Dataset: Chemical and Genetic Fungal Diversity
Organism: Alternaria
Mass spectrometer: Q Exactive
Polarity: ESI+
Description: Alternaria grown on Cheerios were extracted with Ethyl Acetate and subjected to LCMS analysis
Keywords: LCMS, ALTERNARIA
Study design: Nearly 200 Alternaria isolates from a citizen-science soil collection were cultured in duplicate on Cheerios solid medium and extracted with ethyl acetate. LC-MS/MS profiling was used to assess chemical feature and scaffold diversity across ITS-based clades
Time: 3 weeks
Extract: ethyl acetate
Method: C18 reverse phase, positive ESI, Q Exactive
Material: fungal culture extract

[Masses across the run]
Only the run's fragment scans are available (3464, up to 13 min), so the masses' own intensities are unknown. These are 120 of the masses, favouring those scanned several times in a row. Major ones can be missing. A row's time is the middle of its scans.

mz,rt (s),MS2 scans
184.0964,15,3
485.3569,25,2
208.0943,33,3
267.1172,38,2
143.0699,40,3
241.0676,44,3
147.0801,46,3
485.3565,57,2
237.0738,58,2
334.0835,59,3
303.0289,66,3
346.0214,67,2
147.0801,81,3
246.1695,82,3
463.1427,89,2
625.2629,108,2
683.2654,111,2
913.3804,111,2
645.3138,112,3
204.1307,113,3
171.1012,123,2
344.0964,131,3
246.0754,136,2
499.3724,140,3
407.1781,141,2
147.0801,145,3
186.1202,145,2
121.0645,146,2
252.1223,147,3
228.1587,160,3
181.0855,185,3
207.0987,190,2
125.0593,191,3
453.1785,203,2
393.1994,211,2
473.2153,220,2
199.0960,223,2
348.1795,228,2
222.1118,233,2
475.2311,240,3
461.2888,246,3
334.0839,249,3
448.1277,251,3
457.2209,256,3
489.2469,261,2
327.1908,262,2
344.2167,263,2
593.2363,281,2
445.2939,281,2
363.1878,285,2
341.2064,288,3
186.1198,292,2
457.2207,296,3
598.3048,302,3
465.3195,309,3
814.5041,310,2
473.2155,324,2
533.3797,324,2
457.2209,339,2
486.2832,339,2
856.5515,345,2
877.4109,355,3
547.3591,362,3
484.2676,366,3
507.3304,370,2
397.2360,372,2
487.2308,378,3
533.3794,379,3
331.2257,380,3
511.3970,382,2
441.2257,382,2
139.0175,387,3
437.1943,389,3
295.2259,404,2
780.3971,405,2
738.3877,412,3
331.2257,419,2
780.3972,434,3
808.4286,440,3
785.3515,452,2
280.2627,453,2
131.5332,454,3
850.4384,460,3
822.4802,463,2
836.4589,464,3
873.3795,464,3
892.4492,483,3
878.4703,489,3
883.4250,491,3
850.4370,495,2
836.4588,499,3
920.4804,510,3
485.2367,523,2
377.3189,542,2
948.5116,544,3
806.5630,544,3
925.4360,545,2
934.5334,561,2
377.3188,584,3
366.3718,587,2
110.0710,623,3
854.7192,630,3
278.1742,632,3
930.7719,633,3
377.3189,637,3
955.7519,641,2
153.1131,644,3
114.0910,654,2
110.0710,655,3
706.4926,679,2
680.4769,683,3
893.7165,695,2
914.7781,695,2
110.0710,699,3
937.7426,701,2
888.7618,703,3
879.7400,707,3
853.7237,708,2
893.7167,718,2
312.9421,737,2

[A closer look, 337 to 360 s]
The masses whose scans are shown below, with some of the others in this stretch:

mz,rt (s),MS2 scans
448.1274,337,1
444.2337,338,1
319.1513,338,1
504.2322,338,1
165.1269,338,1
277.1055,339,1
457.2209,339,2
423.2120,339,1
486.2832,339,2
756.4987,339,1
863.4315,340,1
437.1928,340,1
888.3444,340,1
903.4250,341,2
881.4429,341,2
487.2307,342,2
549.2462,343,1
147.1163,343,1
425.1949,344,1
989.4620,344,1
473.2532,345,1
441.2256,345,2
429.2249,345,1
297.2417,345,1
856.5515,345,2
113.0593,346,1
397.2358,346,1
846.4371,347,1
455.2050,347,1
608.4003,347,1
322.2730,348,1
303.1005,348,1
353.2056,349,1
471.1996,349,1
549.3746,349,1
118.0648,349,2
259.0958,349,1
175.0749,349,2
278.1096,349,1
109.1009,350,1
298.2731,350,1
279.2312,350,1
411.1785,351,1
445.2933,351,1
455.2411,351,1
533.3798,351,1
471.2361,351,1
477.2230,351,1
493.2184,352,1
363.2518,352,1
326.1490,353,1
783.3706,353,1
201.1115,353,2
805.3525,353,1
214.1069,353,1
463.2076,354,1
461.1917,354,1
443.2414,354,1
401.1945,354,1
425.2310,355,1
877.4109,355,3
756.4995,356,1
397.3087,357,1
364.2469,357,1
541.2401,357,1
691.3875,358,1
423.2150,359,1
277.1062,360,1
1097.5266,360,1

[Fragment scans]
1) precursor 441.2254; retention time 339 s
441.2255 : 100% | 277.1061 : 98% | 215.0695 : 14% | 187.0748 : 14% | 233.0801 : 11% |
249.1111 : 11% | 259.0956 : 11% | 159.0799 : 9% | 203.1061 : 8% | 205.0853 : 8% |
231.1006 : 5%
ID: Ion formula C26H33O6+; adduct and structure open.
Peak formulas, by exact mass: 159.0799 = C11H11O+; 187.0748 = C12H11O2+; 203.1061 = C13H15O2+; 205.0853 = C12H13O3+; 215.0695 = C13H11O3+; 231.1006 = C14H15O3+; 233.0801 = C13H13O4+; 249.1111 = C14H17O4+; 259.0956 = C15H15O4+; 277.1061 = C15H17O5+; 441.2255 = precursor

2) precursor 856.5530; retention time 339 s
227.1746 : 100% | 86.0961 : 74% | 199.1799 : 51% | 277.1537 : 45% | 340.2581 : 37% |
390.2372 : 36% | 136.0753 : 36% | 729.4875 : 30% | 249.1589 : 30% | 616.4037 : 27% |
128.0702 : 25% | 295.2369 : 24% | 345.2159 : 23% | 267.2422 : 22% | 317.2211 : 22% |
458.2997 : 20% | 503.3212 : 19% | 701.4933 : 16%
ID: Small ions: 136.0753 C8H10NO+, 128.0702 C6H10NO2+, 86.0961 C5H12N+.

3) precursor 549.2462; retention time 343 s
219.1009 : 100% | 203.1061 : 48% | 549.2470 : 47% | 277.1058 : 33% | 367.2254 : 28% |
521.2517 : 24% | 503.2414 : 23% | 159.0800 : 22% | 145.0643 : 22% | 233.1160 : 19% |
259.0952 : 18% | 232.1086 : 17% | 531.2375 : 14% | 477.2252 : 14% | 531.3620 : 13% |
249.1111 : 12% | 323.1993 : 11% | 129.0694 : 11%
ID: Candidate ion formulas, none certain: C32H37O8+, score 0.89. Under C32H37O8+: assigned ions: 531.2375 C32H35O7+, 521.2517 C31H37O7+, 503.2414 C31H35O6+, 477.2252 C29H33O6+, 367.2254 C24H31O3+, 323.1993 C22H27O2+, 277.1058 C15H17O5+, 259.0952 C15H15O4+, 249.1111 C14H17O4+, 233.1160 C14H17O3+, 219.1009 C13H15O3+, 203.1061 C13H15O2+, 159.0800 C11H11O+, 145.0643 C10H9O+, 129.0694 C10H9+. Losses from the precursor: CO to 521.2517, CH2O2 to 503.2414.

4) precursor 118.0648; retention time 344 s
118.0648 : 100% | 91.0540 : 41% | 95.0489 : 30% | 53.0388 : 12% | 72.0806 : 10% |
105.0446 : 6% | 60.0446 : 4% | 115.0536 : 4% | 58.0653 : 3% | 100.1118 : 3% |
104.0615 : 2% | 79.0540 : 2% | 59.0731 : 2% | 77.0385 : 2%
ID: Ion formula C8H8N+; adduct and structure open.
Peak formulas, by exact mass: 53.0388 = C4H5+ (loss of C4H3N); 77.0385 = C6H5+ (loss of C2H3N); 79.0540 = C6H7+ (loss of C2HN); 91.0540 = C7H7+ (loss of HCN); 118.0648 = precursor

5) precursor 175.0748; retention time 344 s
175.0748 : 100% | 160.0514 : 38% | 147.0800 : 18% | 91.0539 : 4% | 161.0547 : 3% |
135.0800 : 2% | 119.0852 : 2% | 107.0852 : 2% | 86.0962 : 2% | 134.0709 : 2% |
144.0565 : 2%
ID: Ion formula C11H11O2+; adduct and structure open.
Peak formulas, by exact mass: 91.0539 = C7H7+ (loss of C4H4O2); 119.0852 = C9H11+ (loss of C2O2); 147.0800 = C10H11O+ (loss of CO); 160.0514 = C10H8O2+•; 175.0748 = precursor

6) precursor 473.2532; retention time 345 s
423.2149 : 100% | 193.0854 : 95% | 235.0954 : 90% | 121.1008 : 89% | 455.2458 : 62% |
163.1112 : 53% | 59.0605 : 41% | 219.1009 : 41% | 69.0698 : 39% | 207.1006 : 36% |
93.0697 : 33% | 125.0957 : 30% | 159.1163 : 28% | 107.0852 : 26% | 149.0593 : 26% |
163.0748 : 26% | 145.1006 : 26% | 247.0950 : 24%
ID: Tentative composition C27H37O7+. A better scan would help confirm this.
Peak formulas, by exact mass: 69.0698 = C5H9+; 93.0697 = C7H9+; 107.0852 = C8H11+; 121.1008 = C9H13+; 125.0957 = C8H13O+; 145.1006 = C11H13+; 149.0593 = C9H9O2+; 159.1163 = C12H15+; 163.0748 = C10H11O2+; 163.1112 = C11H15O+; 193.0854 = C11H13O3+; 207.1006 = C12H15O3+; 219.1009 = C13H15O3+; 235.0954 = C13H15O4+; 247.0950 = C14H15O4+; 423.2149 = C26H31O5+

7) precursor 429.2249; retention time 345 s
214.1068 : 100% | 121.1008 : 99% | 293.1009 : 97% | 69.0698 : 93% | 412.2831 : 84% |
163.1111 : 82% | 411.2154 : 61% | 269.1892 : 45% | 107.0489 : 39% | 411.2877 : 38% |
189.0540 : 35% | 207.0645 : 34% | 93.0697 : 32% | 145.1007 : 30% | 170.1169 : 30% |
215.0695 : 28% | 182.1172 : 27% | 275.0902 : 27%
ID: Ion C25H33O6+, likely [M+H]+ of C25H32O6; structure open.
Peak formulas, by exact mass: 69.0698 = C5H9+; 93.0697 = C7H9+; 107.0489 = C7H7O+; 121.1008 = C9H13+; 145.1007 = C11H13+; 163.1111 = C11H15O+; 189.0540 = C11H9O3+; 207.0645 = C11H11O4+; 215.0695 = C13H11O3+; 269.1892 = C19H25O+; 275.0902 = C15H15O5+; 293.1009 = C15H17O6+; 411.2154 = C25H31O5+ (loss of H2O)

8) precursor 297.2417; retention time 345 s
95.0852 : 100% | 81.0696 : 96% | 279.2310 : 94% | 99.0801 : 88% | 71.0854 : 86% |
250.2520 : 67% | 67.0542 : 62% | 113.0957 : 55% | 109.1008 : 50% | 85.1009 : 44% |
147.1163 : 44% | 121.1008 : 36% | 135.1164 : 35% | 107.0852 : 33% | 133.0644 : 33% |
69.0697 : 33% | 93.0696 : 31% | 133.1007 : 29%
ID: Ion formula C18H33O3+; adduct and structure open.
Peak formulas, by exact mass: 67.0542 = C5H7+; 69.0697 = C5H9+; 71.0854 = C5H11+; 81.0696 = C6H9+; 85.1009 = C6H13+; 93.0696 = C7H9+; 95.0852 = C7H11+; 99.0801 = C6H11O+; 107.0852 = C8H11+; 109.1008 = C8H13+; 113.0957 = C7H13O+; 121.1008 = C9H13+; 133.0644 = C9H9O+; 133.1007 = C10H13+; 135.1164 = C10H15+; 147.1163 = C11H15+; 279.2310 = C18H31O2+ (loss of H2O)

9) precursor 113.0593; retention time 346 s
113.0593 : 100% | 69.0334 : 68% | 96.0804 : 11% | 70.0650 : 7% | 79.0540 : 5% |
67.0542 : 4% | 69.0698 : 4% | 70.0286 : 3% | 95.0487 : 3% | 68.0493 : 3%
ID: Small ions: 79.0540 C6H7+, 69.0698 C5H9+, 69.0334 C4H5O+, 67.0542 C5H7+.

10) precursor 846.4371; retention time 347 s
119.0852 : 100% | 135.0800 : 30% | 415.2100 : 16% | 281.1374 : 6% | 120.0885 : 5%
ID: Tentatively Dimethyldibenzylidene sorbitol, Cc1ccc(C2OC3COC(c4ccc(C)c(C)c4)OC3C(C(O)CO)O2)cc1C or a related isomer (C24H30O6, [2M+NH4]+). Another ion of the same compound would help confirm this.
Peak formulas, by exact mass: 119.0852 = C9H11+; 135.0800 = C9H11O+; 281.1374 = C15H21O5+; 415.2100 = C24H31O6+

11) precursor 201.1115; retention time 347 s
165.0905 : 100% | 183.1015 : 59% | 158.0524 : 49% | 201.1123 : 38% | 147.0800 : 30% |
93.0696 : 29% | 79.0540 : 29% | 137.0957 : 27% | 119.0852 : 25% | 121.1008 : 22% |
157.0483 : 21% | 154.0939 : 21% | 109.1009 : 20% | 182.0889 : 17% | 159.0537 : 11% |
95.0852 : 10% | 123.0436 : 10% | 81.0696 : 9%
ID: Ion C10H17O4+, likely [M+H]+ of C10H16O4; structure open.
Peak formulas, by exact mass: 79.0540 = C6H7+; 81.0696 = C6H9+; 93.0696 = C7H9+; 95.0852 = C7H11+; 109.1009 = C8H13+ (loss of C2H4O4); 119.0852 = C9H11+; 121.1008 = C9H13+ (loss of CH4O4); 123.0436 = C7H7O2+; 137.0957 = C9H13O+ (loss of CH2O2 + H2O); 147.0800 = C10H11O+ (loss of 3 H2O); 157.0483 = C7H9O4+ (loss of C3H8); 165.0905 = C10H13O2+ (loss of 2 H2O); 183.1015 = C10H15O3+ (loss of H2O); 201.1123 = precursor

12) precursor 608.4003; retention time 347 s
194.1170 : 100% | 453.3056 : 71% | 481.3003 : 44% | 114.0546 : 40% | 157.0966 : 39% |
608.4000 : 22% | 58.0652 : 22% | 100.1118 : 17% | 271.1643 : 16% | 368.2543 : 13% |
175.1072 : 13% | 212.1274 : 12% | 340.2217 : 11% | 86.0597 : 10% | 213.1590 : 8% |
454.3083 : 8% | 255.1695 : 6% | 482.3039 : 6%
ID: Ion C31H54N5O7+, likely [M+H]+ of C31H53N5O7; structure open.
Peak formulas, by exact mass: 58.0652 = C3H8N+; 86.0597 = C4H8NO+; 100.1118 = C6H14N+; 114.0546 = C5H8NO2+; 157.0966 = C7H13N2O2+; 175.1072 = C7H15N2O3+; 194.1170 = C11H16NO2+; 212.1274 = C11H18NO3+; 213.1590 = C11H21N2O2+; 255.1695 = C13H23N2O3+; 271.1643 = C13H23N2O4+; 340.2217 = C17H30N3O4+; 368.2543 = C19H34N3O4+; 453.3056 = C23H41N4O5+; 481.3003 = C24H41N4O6+; 608.4000 = precursor
Structure candidates for C31H53N5O7 [M+H]+, most likely first: 0.07 CCC(C)C1NC(=O)C2CCCN2C(=O)C(C(C)CC)OC(=O)CCNC(=O)C(C)N(C)C(=O)C(C(C)CC)N(C)C1=O; 0.06 CCC(C)C1N=C(O)C2CCCN2C(=O)C(CC(C)C)OC(=O)CCN=C(O)C(C)N(C)C(=O)C(C(C)CC)N(C)C1=O; 0.87 not listed

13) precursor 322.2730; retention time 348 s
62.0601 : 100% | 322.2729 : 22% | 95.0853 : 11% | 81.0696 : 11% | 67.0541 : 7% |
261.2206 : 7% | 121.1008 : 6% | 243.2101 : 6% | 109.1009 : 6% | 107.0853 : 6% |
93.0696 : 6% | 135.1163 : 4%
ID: A weak lead: NAE 18:3, C20H35NO2, [M+H]+.
Peak formulas, by exact mass: 62.0601 = C2H8NO+; 67.0541 = C5H7+; 81.0696 = C6H9+; 93.0696 = C7H9+; 95.0853 = C7H11+; 107.0853 = C8H11+; 109.1009 = C8H13+; 121.1008 = C9H13+; 135.1163 = C10H15+; 243.2101 = C18H27+; 261.2206 = C18H29O+ (loss of C2H7NO); 322.2729 = precursor

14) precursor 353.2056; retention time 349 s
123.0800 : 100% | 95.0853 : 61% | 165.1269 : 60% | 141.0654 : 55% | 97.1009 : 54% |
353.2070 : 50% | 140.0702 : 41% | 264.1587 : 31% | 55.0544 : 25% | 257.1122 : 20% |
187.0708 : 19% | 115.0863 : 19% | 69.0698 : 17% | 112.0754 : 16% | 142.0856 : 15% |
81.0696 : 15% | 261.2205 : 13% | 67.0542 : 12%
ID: Ion formula C18H29N2O5+; adduct and structure open.
Peak formulas, by exact mass: 55.0544 = C4H7+; 67.0542 = C5H7+; 69.0698 = C5H9+; 81.0696 = C6H9+; 95.0853 = C7H11+; 97.1009 = C7H13+; 112.0754 = C6H10NO+; 115.0863 = C5H11N2O+; 123.0800 = C8H11O+; 140.0702 = C7H10NO2+; 141.0654 = C6H9N2O2+; 142.0856 = C7H12NO2+; 165.1269 = C11H17O+; 187.0708 = C7H11N2O4+; 257.1122 = C11H17N2O5+ (loss of C7H12); 264.1587 = C15H22NO3+ (loss of C3H7NO2); 353.2070 = precursor

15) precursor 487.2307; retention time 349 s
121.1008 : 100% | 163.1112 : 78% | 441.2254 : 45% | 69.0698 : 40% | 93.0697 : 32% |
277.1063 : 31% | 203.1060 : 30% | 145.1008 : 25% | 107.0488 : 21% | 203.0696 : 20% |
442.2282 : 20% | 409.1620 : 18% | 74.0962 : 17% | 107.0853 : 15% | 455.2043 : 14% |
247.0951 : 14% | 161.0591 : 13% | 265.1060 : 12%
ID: Tentative composition C27H35O8+.
Peak formulas, by exact mass: 69.0698 = C5H9+; 93.0697 = C7H9+; 107.0488 = C7H7O+; 107.0853 = C8H11+; 121.1008 = C9H13+; 145.1008 = C11H13+; 161.0591 = C10H9O2+; 163.1112 = C11H15O+; 203.0696 = C12H11O3+; 203.1060 = C13H15O2+; 247.0951 = C14H15O4+; 265.1060 = C14H17O5+; 277.1063 = C15H17O5+; 409.1620 = C24H25O6+; 441.2254 = C26H33O6+ (loss of CH2O2); 455.2043 = C26H31O7+ (loss of CH4O)

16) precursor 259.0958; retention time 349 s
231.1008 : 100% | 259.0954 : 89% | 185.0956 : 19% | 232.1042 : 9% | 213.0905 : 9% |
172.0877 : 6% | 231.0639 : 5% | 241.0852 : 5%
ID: Ion formula C15H15O4+; adduct and structure open. May be an in-source fragment.
Peak formulas, by exact mass: 185.0956 = C13H13O+ (loss of C2H2O3); 213.0905 = C14H13O2+ (loss of CH2O2); 231.0639 = C13H11O4+ (loss of C2H4); 231.1008 = C14H15O3+ (loss of CO); 241.0852 = C15H13O3+ (loss of H2O); 259.0954 = precursor

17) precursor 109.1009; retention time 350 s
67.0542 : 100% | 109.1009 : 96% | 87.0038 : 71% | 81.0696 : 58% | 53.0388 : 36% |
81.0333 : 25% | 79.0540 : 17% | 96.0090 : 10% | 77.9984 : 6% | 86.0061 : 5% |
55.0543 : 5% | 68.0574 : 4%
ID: Ion formula C8H13+; adduct and structure open.
Peak formulas, by exact mass: 53.0388 = C4H5+ (loss of C4H8); 55.0543 = C4H7+ (loss of C4H6); 67.0542 = C5H7+ (loss of C3H6); 79.0540 = C6H7+ (loss of C2H6); 81.0696 = C6H9+ (loss of C2H4); 109.1009 = precursor

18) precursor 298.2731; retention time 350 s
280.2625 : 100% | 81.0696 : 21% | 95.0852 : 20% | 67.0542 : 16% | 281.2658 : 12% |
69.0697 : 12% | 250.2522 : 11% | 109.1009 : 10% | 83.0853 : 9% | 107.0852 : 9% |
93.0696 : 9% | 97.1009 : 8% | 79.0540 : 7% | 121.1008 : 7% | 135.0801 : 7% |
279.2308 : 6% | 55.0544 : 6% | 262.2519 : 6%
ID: Level 3: related to SPB 17:1;O2, with +C (+12.0000 Da). So [M+H]+ of C18H35NO2. The link is tentative.
Peak formulas, by exact mass: 55.0544 = C4H7+; 67.0542 = C5H7+; 69.0697 = C5H9+; 79.0540 = C6H7+; 81.0696 = C6H9+; 83.0853 = C6H11+; 93.0696 = C7H9+; 95.0852 = C7H11+; 97.1009 = C7H13+; 107.0852 = C8H11+; 109.1009 = C8H13+; 121.1008 = C9H13+; 250.2522 = C17H32N+ (loss of CH4O2); 262.2519 = C18H32N+ (loss of 2 H2O); 280.2625 = C18H34NO+ (loss of H2O)

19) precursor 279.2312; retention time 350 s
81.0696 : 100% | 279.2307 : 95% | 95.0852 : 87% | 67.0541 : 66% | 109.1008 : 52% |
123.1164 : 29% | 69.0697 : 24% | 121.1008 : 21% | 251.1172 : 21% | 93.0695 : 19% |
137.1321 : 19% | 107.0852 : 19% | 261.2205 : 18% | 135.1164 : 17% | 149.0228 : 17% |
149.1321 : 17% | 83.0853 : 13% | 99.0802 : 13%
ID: Ion formula C18H31O2+; adduct and structure open.
Peak formulas, by exact mass: 67.0541 = C5H7+; 69.0697 = C5H9+; 81.0696 = C6H9+; 83.0853 = C6H11+; 93.0695 = C7H9+; 95.0852 = C7H11+; 99.0802 = C6H11O+; 107.0852 = C8H11+; 109.1008 = C8H13+; 121.1008 = C9H13+; 123.1164 = C9H15+; 135.1164 = C10H15+; 137.1321 = C10H17+; 149.1321 = C11H17+; 261.2205 = C18H29O+ (loss of H2O); 279.2307 = precursor

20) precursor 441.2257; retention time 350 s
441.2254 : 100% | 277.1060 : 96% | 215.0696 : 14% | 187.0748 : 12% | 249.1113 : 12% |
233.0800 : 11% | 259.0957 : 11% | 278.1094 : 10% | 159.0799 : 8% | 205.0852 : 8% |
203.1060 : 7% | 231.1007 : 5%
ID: Ion formula C26H33O6+; adduct and structure open.
Peak formulas, by exact mass: 159.0799 = C11H11O+; 187.0748 = C12H11O2+; 203.1060 = C13H15O2+; 205.0852 = C12H13O3+; 215.0696 = C13H11O3+; 231.1007 = C14H15O3+; 233.0800 = C13H13O4+; 249.1113 = C14H17O4+; 259.0957 = C15H15O4+; 277.1060 = C15H17O5+; 441.2254 = precursor

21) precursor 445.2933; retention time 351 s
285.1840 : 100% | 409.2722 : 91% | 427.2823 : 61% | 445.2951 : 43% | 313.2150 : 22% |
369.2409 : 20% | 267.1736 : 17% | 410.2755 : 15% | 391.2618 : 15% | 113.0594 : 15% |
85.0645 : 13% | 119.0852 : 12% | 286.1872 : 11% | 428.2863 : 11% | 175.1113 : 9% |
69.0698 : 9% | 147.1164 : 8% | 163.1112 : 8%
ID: Ion formula C27H41O5+; adduct and structure open. Class: Steroids and steroid derivatives.
Peak formulas, by exact mass: 69.0698 = C5H9+; 85.0645 = C5H9O+; 113.0594 = C6H9O2+; 119.0852 = C9H11+; 147.1164 = C11H15+; 163.1112 = C11H15O+; 175.1113 = C12H15O+; 267.1736 = C19H23O+; 285.1840 = C19H25O2+; 313.2150 = C21H29O2+; 369.2409 = C24H33O3+ (loss of C3H8O2); 391.2618 = C27H35O2+ (loss of 3 H2O); 409.2722 = C27H37O3+ (loss of 2 H2O); 427.2823 = C27H39O4+ (loss of H2O); 445.2951 = precursor

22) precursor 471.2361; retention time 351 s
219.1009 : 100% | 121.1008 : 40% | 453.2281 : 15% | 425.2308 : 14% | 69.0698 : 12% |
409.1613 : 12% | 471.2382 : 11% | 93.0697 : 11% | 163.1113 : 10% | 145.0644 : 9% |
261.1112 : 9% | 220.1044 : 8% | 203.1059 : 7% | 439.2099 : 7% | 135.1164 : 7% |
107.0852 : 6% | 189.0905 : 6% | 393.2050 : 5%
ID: Ion formula C27H35O7+; adduct and structure open.
Peak formulas, by exact mass: 69.0698 = C5H9+; 93.0697 = C7H9+; 107.0852 = C8H11+; 121.1008 = C9H13+; 135.1164 = C10H15+; 145.0644 = C10H9O+; 163.1113 = C11H15O+; 189.0905 = C12H13O2+; 203.1059 = C13H15O2+; 219.1009 = C13H15O3+; 261.1112 = C15H17O4+; 393.2050 = C25H29O4+ (loss of C2H6O3); 425.2308 = C26H33O5+ (loss of CH2O2); 439.2099 = C26H31O6+ (loss of CH4O); 471.2382 = precursor

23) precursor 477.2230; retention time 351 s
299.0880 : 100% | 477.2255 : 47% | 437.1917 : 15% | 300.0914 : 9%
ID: Tentative composition C27H34NaO6+.
Peak formulas, by exact mass: 299.0880 = C15H16NaO5+; 437.1917 = C24H30NaO6+ (loss of C3H4); 477.2255 = precursor
Structure candidates for C27H34O6 [M+Na]+, most likely first: 0.11 CCC=CCCOc1cccc2c(OC(C)=O)c(OCC=C(C)CCC=C(C)C)c(=O)oc12; 0.89 not listed

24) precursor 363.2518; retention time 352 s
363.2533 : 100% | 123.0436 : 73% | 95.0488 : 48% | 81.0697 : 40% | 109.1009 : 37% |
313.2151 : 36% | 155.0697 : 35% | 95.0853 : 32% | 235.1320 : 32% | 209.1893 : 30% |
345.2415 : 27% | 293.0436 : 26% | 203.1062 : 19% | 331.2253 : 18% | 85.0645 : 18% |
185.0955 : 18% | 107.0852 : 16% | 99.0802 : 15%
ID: Ion formula C22H35O4+; adduct and structure open.
Peak formulas, by exact mass: 81.0697 = C6H9+; 85.0645 = C5H9O+; 95.0488 = C6H7O+; 95.0853 = C7H11+; 99.0802 = C6H11O+; 107.0852 = C8H11+; 109.1009 = C8H13+; 123.0436 = C7H7O2+; 155.0697 = C8H11O3+; 185.0955 = C13H13O+; 203.1062 = C13H15O2+; 209.1893 = C14H25O+; 235.1320 = C14H19O3+; 313.2151 = C21H29O2+; 331.2253 = C21H31O3+ (loss of CH4O); 345.2415 = C22H33O3+ (loss of H2O); 363.2533 = precursor

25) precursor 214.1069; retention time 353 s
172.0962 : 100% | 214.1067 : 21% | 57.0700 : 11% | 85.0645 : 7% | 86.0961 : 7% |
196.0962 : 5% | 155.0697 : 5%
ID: Ion formula C10H16NO4+; adduct and structure open.
Peak formulas, by exact mass: 57.0700 = C4H9+; 85.0645 = C5H9O+; 86.0961 = C5H12N+; 155.0697 = C8H11O3+ (loss of C2H5NO); 172.0962 = C8H14NO3+ (loss of C2H2O); 196.0962 = C10H14NO3+ (loss of H2O); 214.1067 = precursor

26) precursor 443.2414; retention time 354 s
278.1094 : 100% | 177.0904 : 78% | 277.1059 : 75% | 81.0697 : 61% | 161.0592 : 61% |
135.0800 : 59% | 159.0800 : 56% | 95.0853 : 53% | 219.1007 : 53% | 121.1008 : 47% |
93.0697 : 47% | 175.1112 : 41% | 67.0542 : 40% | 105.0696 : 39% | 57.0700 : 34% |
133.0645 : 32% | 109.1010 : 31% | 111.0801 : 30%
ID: Small ions: 135.0800 C9H11O+, 121.1008 C9H13+, 111.0801 C7H11O+, 109.1010 C8H13+, 105.0696 C8H9+, 95.0853 C7H11+, 93.0697 C7H9+, 81.0697 C6H9+, 67.0542 C5H7+, 57.0700 C4H9+.

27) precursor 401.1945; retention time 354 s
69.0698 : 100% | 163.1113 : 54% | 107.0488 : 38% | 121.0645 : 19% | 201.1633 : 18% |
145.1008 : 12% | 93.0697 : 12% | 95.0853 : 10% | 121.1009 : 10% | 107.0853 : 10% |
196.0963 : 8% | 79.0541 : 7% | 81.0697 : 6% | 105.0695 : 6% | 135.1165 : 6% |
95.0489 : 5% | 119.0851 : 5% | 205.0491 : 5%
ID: Ion C23H29O6+, likely [M+H]+ of C23H28O6; structure open.
Peak formulas, by exact mass: 69.0698 = C5H9+; 79.0541 = C6H7+; 81.0697 = C6H9+; 93.0697 = C7H9+; 95.0489 = C6H7O+; 95.0853 = C7H11+; 105.0695 = C8H9+; 107.0488 = C7H7O+; 107.0853 = C8H11+; 119.0851 = C9H11+; 121.0645 = C8H9O+; 121.1009 = C9H13+; 135.1165 = C10H15+; 145.1008 = C11H13+; 163.1113 = C11H15O+; 201.1633 = C15H21+; 205.0491 = C11H9O4+

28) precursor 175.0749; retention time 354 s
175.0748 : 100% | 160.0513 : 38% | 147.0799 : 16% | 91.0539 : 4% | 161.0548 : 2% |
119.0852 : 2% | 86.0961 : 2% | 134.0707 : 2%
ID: Ion formula C11H11O2+; adduct and structure open.
Peak formulas, by exact mass: 91.0539 = C7H7+ (loss of C4H4O2); 119.0852 = C9H11+ (loss of C2O2); 147.0799 = C10H11O+ (loss of CO); 160.0513 = C10H8O2+•; 175.0748 = precursor

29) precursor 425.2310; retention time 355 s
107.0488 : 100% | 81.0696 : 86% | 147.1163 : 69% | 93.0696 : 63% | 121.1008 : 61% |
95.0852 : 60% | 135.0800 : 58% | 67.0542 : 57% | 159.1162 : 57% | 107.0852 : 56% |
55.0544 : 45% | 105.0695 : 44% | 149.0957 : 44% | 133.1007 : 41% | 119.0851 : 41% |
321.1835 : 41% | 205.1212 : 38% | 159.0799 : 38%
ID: Ion formula C26H33O5+; adduct and structure open.
Peak formulas, by exact mass: 55.0544 = C4H7+; 67.0542 = C5H7+; 81.0696 = C6H9+; 93.0696 = C7H9+; 95.0852 = C7H11+; 105.0695 = C8H9+; 107.0488 = C7H7O+; 107.0852 = C8H11+; 119.0851 = C9H11+; 121.1008 = C9H13+; 133.1007 = C10H13+; 135.0800 = C9H11O+; 147.1163 = C11H15+; 149.0957 = C10H13O+; 159.0799 = C11H11O+; 159.1162 = C12H15+; 205.1212 = C13H17O2+; 321.1835 = C22H25O2+

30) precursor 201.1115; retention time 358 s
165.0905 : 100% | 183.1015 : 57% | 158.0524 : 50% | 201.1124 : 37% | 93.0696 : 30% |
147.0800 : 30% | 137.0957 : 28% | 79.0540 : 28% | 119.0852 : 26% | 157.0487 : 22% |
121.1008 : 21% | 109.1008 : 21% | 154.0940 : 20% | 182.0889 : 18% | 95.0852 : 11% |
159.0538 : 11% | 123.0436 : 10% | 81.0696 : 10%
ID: Ion C10H17O4+, likely [M+H]+ of C10H16O4; structure open.
Peak formulas, by exact mass: 79.0540 = C6H7+; 81.0696 = C6H9+; 93.0696 = C7H9+; 95.0852 = C7H11+; 109.1008 = C8H13+ (loss of C2H4O4); 119.0852 = C9H11+; 121.1008 = C9H13+ (loss of CH4O4); 123.0436 = C7H7O2+; 137.0957 = C9H13O+ (loss of CH2O2 + H2O); 147.0800 = C10H11O+ (loss of 3 H2O); 157.0487 = C7H9O4+ (loss of C3H8); 165.0905 = C10H13O2+ (loss of 2 H2O); 183.1015 = C10H15O3+ (loss of H2O); 201.1124 = precursor

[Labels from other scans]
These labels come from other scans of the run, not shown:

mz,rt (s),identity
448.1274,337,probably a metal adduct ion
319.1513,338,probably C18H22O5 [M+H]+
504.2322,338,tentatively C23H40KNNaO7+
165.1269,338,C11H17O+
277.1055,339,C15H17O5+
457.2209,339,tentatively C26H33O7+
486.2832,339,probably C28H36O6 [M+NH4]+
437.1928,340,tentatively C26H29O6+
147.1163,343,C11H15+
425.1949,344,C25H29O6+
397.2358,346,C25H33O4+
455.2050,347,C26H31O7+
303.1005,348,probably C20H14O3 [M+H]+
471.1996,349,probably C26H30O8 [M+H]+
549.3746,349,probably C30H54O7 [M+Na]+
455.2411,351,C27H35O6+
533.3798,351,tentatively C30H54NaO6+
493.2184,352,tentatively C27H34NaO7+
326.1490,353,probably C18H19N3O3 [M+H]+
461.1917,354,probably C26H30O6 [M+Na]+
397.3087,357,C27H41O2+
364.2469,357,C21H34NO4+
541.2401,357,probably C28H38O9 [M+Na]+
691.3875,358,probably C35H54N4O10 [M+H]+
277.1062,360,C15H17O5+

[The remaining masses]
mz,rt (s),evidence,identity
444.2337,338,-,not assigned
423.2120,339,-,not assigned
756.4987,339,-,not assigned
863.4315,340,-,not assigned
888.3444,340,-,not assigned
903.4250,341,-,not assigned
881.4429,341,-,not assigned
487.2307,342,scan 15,tentatively C27H35O8+
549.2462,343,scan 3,not assigned
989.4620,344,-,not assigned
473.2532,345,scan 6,tentatively C27H37O7+
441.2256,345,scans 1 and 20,C26H33O6+
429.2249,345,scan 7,probably C25H32O6 [M+H]+
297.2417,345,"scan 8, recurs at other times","C18H33O3+ (perhaps background, or a peak's tail)"
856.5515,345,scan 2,not assigned
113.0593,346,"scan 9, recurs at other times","not assigned (perhaps background, or a peak's tail)"
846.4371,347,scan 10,"tentatively Dimethyldibenzylidene sorbitol or an isomer, C24H30O6 [2M+NH4]+"
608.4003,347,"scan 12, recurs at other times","probably C31H53N5O7 [M+H]+ (perhaps background, or a peak's tail)"
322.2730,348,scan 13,"tentatively NAE 18:3, C20H35NO2 [M+H]+"
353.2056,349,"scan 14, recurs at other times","C18H29N2O5+ (perhaps background, or a peak's tail)"
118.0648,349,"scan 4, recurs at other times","C8H8N+ (perhaps background, or a peak's tail)"
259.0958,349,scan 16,C15H15O4+
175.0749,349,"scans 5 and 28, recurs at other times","C11H11O2+ (perhaps background, or a peak's tail)"
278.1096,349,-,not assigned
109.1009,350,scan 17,C8H13+
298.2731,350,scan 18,probably C18H35NO2 [M+H]+
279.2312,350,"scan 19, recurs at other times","C18H31O2+ (perhaps background, or a peak's tail)"
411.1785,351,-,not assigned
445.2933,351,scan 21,C27H41O5+
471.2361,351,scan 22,C27H35O7+
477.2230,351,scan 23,tentatively C27H34NaO6+
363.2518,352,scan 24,C22H35O4+
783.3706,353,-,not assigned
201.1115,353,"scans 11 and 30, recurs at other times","probably C10H16O4 [M+H]+ (perhaps background, or a peak's tail)"
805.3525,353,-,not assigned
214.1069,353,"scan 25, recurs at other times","C10H16NO4+ (perhaps background, or a peak's tail)"
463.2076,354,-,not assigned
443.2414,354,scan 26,not assigned
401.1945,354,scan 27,probably C23H28O6 [M+H]+
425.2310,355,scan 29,C26H33O5+
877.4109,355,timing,probably [2M+H]+ of the molecule that gives 461.1917 (C26H30O6)
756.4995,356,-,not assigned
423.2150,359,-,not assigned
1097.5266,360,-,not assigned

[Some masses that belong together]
- At 354 s, 2 masses probably come from one molecule, C26H30O6: 461.1917 [M+Na]+ and 877.4109 [2M+H]+.